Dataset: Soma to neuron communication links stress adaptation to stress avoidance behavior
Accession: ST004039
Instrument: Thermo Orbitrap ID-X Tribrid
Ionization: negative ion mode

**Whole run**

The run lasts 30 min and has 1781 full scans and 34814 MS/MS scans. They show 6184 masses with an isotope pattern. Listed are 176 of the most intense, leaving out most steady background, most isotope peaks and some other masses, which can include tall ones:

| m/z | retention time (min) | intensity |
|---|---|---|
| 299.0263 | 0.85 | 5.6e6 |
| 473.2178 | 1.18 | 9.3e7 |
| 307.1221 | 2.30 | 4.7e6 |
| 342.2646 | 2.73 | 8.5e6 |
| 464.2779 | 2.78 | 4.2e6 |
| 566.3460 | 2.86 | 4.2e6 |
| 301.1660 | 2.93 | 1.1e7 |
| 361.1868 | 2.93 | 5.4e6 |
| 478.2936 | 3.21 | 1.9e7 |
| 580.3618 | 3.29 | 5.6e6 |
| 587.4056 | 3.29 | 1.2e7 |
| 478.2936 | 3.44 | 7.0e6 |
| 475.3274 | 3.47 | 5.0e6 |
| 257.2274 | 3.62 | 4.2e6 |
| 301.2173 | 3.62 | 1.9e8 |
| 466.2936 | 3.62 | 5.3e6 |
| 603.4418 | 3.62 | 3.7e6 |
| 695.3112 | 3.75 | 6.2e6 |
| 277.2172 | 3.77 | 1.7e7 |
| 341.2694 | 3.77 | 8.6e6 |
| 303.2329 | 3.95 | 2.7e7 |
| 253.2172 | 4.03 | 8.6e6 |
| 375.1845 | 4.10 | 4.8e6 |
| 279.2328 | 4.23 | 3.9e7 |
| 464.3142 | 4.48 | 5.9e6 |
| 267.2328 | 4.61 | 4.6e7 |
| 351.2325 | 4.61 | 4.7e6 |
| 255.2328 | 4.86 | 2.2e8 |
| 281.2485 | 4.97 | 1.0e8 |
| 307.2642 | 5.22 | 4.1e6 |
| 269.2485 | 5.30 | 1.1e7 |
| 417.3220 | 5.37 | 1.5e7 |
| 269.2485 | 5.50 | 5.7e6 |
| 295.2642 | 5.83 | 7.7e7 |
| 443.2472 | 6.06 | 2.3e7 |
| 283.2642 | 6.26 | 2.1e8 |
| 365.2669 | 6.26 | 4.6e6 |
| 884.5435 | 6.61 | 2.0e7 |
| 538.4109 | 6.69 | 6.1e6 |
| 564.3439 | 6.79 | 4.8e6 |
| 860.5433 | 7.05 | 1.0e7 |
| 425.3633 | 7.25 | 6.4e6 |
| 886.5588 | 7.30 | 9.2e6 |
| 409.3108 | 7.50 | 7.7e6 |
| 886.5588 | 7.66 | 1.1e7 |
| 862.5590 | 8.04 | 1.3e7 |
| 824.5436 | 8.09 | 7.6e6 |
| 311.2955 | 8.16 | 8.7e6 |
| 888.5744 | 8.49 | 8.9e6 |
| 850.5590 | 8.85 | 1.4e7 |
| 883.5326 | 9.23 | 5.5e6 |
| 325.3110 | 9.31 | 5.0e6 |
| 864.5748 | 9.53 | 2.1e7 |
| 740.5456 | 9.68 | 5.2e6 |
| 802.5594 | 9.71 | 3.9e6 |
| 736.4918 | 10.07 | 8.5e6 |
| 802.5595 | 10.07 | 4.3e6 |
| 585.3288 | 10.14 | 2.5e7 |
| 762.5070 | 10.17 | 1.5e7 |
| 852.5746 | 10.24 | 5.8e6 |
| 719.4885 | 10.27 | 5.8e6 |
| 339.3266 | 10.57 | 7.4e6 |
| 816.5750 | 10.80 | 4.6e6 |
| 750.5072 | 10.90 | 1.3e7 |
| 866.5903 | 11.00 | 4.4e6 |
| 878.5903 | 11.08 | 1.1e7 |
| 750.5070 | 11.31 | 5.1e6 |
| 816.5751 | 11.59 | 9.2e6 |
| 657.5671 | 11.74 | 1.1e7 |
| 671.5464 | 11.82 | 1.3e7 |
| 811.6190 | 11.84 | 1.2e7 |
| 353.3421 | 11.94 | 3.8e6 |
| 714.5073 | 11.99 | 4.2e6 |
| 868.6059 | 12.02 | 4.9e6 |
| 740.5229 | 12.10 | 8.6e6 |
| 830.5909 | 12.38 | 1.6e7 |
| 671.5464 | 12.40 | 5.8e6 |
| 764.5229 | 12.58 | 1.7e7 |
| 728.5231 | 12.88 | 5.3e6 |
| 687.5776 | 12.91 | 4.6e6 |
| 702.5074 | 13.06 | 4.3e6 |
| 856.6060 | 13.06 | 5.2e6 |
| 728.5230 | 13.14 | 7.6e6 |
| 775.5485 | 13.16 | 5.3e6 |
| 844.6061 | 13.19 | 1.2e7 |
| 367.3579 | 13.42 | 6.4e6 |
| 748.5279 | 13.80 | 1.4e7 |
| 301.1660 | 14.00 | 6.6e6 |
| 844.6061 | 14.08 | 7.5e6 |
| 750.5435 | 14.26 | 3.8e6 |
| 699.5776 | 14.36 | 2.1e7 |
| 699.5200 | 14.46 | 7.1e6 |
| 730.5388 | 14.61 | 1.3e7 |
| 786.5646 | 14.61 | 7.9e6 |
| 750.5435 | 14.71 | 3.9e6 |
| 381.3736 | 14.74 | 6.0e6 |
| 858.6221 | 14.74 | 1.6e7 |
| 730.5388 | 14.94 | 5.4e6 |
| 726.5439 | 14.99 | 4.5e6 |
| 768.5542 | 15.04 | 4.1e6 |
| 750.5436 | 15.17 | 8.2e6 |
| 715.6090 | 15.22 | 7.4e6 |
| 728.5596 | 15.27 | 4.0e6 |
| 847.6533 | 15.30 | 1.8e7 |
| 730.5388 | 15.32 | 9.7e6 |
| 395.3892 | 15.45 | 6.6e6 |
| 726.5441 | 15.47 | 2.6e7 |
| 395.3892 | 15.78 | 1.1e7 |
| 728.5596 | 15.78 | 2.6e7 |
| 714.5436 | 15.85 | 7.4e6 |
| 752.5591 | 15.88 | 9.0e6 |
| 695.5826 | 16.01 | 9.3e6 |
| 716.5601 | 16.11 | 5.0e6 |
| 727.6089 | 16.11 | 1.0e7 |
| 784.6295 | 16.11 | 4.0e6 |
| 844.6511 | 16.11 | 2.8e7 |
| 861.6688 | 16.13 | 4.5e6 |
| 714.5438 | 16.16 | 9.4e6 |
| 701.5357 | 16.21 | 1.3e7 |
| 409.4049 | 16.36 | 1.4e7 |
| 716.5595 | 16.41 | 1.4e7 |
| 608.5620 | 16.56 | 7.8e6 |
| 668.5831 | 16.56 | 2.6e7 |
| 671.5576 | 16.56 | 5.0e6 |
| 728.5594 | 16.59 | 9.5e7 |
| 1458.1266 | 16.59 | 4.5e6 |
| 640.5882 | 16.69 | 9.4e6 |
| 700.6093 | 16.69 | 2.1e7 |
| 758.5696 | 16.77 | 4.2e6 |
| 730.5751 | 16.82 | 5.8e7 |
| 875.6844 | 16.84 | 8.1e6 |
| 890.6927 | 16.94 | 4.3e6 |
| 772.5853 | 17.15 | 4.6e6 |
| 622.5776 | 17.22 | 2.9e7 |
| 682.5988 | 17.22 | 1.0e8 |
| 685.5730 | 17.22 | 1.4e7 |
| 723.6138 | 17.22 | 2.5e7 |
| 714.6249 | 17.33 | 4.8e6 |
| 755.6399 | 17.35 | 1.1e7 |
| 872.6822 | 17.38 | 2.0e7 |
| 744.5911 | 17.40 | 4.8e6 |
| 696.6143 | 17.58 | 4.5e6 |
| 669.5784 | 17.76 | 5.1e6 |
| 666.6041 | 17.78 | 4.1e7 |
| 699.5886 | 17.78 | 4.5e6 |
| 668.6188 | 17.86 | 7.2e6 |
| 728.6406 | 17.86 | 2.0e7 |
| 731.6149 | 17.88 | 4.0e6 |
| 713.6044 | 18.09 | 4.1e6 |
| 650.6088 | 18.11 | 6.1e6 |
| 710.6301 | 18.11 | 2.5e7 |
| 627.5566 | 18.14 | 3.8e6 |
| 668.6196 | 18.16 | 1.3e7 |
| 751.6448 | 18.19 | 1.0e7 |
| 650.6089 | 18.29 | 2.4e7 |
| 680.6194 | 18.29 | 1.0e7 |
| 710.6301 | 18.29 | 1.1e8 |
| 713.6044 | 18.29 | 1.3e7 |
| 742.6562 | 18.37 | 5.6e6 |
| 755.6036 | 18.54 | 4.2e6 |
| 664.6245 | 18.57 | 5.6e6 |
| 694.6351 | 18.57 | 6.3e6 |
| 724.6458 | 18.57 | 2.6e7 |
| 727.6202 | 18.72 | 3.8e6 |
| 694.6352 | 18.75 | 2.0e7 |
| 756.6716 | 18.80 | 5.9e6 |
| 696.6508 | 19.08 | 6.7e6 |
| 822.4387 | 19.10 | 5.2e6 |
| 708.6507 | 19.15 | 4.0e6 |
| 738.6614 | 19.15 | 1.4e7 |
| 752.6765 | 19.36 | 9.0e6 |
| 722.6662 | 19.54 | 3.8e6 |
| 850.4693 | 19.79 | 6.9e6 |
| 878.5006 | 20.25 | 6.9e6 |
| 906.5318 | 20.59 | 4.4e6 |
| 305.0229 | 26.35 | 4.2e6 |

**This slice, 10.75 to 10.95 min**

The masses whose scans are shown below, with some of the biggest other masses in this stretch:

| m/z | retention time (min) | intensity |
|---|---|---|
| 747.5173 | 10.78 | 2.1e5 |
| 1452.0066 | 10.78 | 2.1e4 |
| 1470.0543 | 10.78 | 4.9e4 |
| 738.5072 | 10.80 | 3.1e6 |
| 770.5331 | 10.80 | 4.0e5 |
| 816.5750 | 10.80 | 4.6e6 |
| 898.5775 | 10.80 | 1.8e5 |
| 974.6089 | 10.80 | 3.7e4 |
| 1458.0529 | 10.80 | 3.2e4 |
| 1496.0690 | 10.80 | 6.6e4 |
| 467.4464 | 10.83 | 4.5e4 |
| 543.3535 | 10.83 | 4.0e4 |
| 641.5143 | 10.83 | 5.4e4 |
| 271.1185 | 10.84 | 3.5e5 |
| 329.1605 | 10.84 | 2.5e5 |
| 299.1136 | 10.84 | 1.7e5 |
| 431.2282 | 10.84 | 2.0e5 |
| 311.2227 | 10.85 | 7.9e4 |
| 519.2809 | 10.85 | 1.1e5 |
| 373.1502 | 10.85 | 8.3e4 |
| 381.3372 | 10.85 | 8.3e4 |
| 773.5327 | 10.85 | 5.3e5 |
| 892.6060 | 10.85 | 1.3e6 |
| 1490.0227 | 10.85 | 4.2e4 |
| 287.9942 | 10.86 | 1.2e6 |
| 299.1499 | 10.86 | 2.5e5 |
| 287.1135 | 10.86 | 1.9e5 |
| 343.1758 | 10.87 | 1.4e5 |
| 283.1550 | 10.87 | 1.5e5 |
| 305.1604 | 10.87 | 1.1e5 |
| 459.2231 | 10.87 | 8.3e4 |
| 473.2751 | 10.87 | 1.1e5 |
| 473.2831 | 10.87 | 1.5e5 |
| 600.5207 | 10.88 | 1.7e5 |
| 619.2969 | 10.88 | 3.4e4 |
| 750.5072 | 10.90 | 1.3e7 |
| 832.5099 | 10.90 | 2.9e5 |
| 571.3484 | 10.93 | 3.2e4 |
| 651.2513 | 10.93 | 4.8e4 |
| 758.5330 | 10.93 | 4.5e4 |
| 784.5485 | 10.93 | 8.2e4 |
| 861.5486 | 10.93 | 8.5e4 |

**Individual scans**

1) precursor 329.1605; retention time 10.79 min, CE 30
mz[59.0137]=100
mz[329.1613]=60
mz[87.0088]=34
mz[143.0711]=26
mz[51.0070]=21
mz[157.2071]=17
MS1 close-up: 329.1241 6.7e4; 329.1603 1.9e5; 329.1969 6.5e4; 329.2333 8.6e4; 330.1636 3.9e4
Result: Ion formula probably C16H25O7-. The spectrum may be mixed.
Peak formulas, by exact mass: 329.1613 C16H25O7- (precursor); 143.0711 C7H11O3-; 87.0088 C3H3O3-; 59.0137 C2H3O2-

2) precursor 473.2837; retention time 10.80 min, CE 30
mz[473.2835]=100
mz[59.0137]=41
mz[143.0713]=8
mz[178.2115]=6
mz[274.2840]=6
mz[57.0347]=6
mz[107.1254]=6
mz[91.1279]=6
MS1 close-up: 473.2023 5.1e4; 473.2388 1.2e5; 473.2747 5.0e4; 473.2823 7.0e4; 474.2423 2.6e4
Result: Formula candidates: C27H41N2O3S- 0.27. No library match. The spectrum may be mixed.

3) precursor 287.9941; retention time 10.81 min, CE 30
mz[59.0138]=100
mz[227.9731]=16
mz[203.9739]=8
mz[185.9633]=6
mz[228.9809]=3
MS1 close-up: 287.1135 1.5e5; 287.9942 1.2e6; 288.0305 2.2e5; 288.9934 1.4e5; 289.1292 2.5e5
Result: Precursor loses C2H4O2 to 227.9731. Formula candidates: C8H8N3O5P2- 0.64; C6H11NO8PS- 0.25. The first would be C8H9N3O5P2 as [M-H]-. If C8H8N3O5P2-: fragments: 227.9731 C6H4N3O3P2-, 203.9739 C4H4N3O3P2-, 59.0138 C2H3O2-. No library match.

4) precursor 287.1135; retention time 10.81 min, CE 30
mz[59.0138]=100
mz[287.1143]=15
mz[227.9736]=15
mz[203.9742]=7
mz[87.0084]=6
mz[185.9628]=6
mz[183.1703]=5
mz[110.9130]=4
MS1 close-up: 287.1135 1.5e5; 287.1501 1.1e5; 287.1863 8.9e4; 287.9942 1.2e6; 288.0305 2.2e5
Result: Ion formula probably C13H19O7-. The spectrum may be mixed.
Peak formulas, by exact mass: 287.1143 C13H19O7- (precursor); 87.0084 C3H3O3-; 59.0138 C2H3O2-

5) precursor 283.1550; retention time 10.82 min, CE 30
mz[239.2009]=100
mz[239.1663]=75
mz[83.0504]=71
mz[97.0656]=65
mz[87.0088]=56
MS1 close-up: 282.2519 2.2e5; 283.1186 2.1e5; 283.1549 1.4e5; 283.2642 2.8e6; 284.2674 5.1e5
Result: Ion formula probably C15H23O5-. The spectrum may be mixed.
Peak formulas, by exact mass: 97.0656 C6H9O-; 87.0088 C3H3O3-; 83.0504 C5H7O-
Possible structures for C15H24O5 [M-H]- (probability): Dihydroartemisinin, CC1CCC2C(C)C(O)OC3OC4(C)CCC1C32OO4, p=0.24; CC1CCC2C(C)CCC3C(C)C(=O)OC(O1)C23OO, p=0.05; none of these, p=0.71

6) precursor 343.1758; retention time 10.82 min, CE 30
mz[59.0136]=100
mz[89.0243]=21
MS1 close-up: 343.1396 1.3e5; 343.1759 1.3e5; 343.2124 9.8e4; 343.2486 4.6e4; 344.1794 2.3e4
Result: Composition C17H27O7-; not identified further. This scan alone may not settle the call. The spectrum may be mixed.
Peak formulas, by exact mass: 89.0243 C3H5O3-; 59.0136 C2H3O2-

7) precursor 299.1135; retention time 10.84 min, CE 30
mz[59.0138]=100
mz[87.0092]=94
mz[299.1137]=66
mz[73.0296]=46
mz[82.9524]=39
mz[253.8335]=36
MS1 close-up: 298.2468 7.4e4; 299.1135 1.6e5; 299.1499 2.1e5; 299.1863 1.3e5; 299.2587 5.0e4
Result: Ion formula probably C14H19O7-. The spectrum may be mixed.
Peak formulas, by exact mass: 299.1137 C14H19O7- (precursor); 87.0092 C3H3O3-; 73.0296 C3H5O2-; 59.0138 C2H3O2-

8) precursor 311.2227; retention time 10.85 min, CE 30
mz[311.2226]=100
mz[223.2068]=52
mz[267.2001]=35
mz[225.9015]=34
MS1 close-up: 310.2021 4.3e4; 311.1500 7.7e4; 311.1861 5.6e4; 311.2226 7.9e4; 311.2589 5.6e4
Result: Ion formula probably C18H31O4-. The spectrum may be mixed.

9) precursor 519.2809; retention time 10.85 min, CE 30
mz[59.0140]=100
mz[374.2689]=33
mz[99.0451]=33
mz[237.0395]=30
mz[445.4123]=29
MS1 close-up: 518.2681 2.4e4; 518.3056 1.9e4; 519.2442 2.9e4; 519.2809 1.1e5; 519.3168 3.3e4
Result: Ion formula probably C25H43O11-. This scan alone may not settle the call.
Peak formulas, by exact mass: 237.0395 C11H9O6-; 99.0451 C5H7O2-; 59.0140 C2H3O2-

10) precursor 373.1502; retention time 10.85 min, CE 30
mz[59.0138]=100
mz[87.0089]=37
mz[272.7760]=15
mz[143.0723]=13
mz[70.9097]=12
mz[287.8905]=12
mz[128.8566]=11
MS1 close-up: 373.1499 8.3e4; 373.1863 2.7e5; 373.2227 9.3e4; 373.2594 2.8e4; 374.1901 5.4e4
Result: Composition C17H25O9-; not identified further. This scan alone may not settle the call. The spectrum may be mixed.
Peak formulas, by exact mass: 143.0723 C7H11O3-; 87.0089 C3H3O3-; 59.0138 C2H3O2-

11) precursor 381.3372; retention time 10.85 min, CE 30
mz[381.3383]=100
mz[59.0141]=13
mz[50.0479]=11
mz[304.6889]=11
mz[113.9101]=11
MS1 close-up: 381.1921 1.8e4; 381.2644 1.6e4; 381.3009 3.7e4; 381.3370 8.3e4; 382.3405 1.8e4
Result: Composition C24H45O3-; not identified further. This scan alone may not settle the call. The spectrum may be mixed.

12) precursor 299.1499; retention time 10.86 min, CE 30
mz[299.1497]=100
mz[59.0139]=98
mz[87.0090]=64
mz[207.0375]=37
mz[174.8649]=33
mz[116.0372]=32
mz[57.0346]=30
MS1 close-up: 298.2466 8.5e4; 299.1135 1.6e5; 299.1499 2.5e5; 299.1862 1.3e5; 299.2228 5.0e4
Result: Composition C15H23O6-; not identified further. This scan alone may not settle the call. The spectrum may be mixed.
Peak formulas, by exact mass: 299.1497 C15H23O6- (precursor); 87.0090 C3H3O3-; 59.0139 C2H3O2-; 57.0346 C3H5O-

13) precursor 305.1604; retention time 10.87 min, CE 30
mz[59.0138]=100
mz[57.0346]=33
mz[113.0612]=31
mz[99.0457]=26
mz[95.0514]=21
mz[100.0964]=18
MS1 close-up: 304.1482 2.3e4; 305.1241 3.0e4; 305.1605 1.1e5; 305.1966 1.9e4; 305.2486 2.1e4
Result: Ion formula probably C14H25O7-.
Peak formulas, by exact mass: 113.0612 C6H9O2-; 99.0457 C5H7O2-; 59.0138 C2H3O2-; 57.0346 C3H5O-

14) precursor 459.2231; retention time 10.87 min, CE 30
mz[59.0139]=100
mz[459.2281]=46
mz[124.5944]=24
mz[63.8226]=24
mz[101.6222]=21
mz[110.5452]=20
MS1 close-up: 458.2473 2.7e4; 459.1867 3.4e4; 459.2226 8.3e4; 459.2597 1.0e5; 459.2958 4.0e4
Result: Ion formula probably C22H35O10-. This scan alone may not settle the call. The spectrum may be mixed.
Peak formulas, by exact mass: 459.2281 C22H35O10- (precursor); 59.0139 C2H3O2-

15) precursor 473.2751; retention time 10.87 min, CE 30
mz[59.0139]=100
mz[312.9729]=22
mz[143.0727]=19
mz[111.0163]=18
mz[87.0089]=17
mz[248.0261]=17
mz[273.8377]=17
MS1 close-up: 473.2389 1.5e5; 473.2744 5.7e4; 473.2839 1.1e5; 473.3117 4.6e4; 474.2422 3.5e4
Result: Formula candidates: C24H41O9- 0.54. If C24H41O9-: assigned ions: 87.0089 C3H3O3-, 59.0139 C2H3O2-. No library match. The spectrum may be mixed.

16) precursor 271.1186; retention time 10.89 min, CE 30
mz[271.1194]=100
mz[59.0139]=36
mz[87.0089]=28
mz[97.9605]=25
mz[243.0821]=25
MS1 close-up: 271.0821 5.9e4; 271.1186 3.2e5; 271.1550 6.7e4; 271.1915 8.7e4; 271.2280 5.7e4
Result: Ion formula probably C13H19O6-.
Peak formulas, by exact mass: 271.1194 C13H19O6- (precursor); 87.0089 C3H3O3-; 59.0139 C2H3O2-

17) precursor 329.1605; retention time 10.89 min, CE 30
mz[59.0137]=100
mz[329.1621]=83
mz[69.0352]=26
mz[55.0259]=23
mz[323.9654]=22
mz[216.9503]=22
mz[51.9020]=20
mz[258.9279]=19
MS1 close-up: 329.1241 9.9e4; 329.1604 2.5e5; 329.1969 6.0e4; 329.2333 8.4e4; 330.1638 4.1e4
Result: Ion formula probably C16H25O7-. The spectrum may be mixed.
Peak formulas, by exact mass: 329.1621 C16H25O7- (precursor); 69.0352 C4H5O-; 59.0137 C2H3O2-

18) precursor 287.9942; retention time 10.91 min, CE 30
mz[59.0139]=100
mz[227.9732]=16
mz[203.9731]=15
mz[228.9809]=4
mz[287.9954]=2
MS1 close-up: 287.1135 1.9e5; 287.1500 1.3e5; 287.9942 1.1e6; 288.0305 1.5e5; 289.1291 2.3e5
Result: Precursor loses C2H4O2 to 227.9732. Formula candidates: C8H8N3O5P2- 0.68; C6H11NO8PS- 0.24. The first would be C8H9N3O5P2 as [M-H]-. If C8H8N3O5P2-: assigned product ions: 227.9732 C6H4N3O3P2-, 203.9731 C4H4N3O3P2-, 59.0139 C2H3O2-. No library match.

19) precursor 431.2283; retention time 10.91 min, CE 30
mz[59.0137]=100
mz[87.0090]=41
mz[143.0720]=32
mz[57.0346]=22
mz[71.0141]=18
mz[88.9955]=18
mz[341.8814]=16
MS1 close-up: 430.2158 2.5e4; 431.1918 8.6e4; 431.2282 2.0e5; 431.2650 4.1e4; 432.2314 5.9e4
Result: Ion formula probably C21H35O9-.
Peak formulas, by exact mass: 143.0720 C7H11O3-; 87.0090 C3H3O3-; 71.0141 C3H3O2-; 59.0137 C2H3O2-; 57.0346 C3H5O-

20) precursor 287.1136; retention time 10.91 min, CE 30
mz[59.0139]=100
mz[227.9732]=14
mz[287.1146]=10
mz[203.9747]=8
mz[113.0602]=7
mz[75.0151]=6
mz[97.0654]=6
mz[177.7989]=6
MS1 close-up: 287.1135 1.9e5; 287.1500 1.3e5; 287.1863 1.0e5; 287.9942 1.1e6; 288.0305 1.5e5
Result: Ion formula probably C13H19O7-. The spectrum may be mixed.
Peak formulas, by exact mass: 287.1146 C13H19O7- (precursor); 113.0602 C6H9O2-; 97.0654 C6H9O-; 59.0139 C2H3O2-

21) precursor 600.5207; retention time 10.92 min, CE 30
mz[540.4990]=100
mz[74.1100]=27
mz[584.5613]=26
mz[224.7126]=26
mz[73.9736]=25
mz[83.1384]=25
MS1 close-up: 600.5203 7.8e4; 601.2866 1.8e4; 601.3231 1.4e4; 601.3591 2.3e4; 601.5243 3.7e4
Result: Probably Cer 33:0;O3, C33H67NO4, as [M+CH3COO]-. Much of the strong signal is not assigned to this ion.

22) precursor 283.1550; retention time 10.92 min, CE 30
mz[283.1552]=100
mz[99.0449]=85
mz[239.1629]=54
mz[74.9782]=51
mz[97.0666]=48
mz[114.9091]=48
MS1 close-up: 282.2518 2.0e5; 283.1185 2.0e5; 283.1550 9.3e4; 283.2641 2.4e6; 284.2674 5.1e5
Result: Ion formula probably C15H23O5-. The spectrum may be mixed.

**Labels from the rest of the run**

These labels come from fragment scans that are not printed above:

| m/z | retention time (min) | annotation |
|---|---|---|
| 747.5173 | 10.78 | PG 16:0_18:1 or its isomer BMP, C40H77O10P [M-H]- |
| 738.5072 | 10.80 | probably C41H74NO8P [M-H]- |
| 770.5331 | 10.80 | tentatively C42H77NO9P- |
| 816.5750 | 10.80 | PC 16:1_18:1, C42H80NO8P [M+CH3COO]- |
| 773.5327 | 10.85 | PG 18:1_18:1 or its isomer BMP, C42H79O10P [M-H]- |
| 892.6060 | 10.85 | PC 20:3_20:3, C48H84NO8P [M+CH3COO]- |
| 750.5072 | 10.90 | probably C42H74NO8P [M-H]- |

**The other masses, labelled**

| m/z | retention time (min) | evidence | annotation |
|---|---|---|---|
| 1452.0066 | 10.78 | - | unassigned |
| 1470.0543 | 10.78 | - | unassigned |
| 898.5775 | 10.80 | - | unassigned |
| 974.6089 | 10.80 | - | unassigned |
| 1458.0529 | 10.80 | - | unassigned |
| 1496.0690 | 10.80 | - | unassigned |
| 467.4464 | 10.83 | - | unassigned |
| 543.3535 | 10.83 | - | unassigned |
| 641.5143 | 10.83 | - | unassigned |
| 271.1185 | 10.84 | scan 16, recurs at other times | tentatively C13H19O6- (perhaps background, or a peak's tail) |
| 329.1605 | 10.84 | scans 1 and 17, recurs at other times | tentatively C16H25O7- (the spectrum may be mixed) (perhaps background, or a peak's tail) |
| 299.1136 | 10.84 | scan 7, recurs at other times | tentatively C14H19O7- (the spectrum may be mixed) (perhaps background, or a peak's tail) |
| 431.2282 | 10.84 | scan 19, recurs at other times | tentatively C21H35O9- (perhaps background, or a peak's tail) |
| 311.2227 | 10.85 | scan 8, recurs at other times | tentatively C18H31O4- (the spectrum may be mixed) (perhaps background, or a peak's tail) |
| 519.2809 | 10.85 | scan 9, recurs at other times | tentatively C25H43O11- (perhaps background, or a peak's tail) |
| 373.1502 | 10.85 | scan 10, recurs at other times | probably C17H25O9- (the spectrum may be mixed) (perhaps background, or a peak's tail) |
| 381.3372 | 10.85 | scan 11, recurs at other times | probably C24H45O3- (the spectrum may be mixed) (perhaps background, or a peak's tail) |
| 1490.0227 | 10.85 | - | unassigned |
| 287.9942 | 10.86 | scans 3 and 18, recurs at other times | unassigned (perhaps background, or a peak's tail) |
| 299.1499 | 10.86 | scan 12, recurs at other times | probably C15H23O6- (the spectrum may be mixed) (perhaps background, or a peak's tail) |
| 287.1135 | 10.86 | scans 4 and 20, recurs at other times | tentatively C13H19O7- (the spectrum may be mixed) (perhaps background, or a peak's tail) |
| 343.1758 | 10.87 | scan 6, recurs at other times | probably C17H27O7- (the spectrum may be mixed) (perhaps background, or a peak's tail) |
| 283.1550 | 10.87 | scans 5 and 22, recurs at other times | tentatively C15H23O5- (the spectrum may be mixed) (perhaps background, or a peak's tail) |
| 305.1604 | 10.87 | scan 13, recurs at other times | tentatively C14H25O7- (perhaps background, or a peak's tail) |
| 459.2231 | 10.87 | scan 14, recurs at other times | tentatively C22H35O10- (the spectrum may be mixed) (perhaps background, or a peak's tail) |
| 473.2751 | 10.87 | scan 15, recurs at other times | unassigned (perhaps background, or a peak's tail) |
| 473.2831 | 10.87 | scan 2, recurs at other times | unassigned (perhaps background, or a peak's tail) |
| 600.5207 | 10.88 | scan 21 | likely Cer 33:0;O3, C33H67NO4 [M+CH3COO]- (the spectrum may be mixed) |
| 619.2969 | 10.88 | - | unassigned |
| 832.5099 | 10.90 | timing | probably [M-H+CH3COONa]- of the molecule that gives 750.5072 (C42H74NO8P) |
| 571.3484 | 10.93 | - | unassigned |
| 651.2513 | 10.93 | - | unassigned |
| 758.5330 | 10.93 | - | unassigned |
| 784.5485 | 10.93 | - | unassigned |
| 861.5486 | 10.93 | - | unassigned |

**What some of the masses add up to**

- At 10.90 min, 2 masses probably come from one molecule, C42H74NO8P: 750.5072 [M-H]- and 832.5099 [M-H+CH3COONa]-.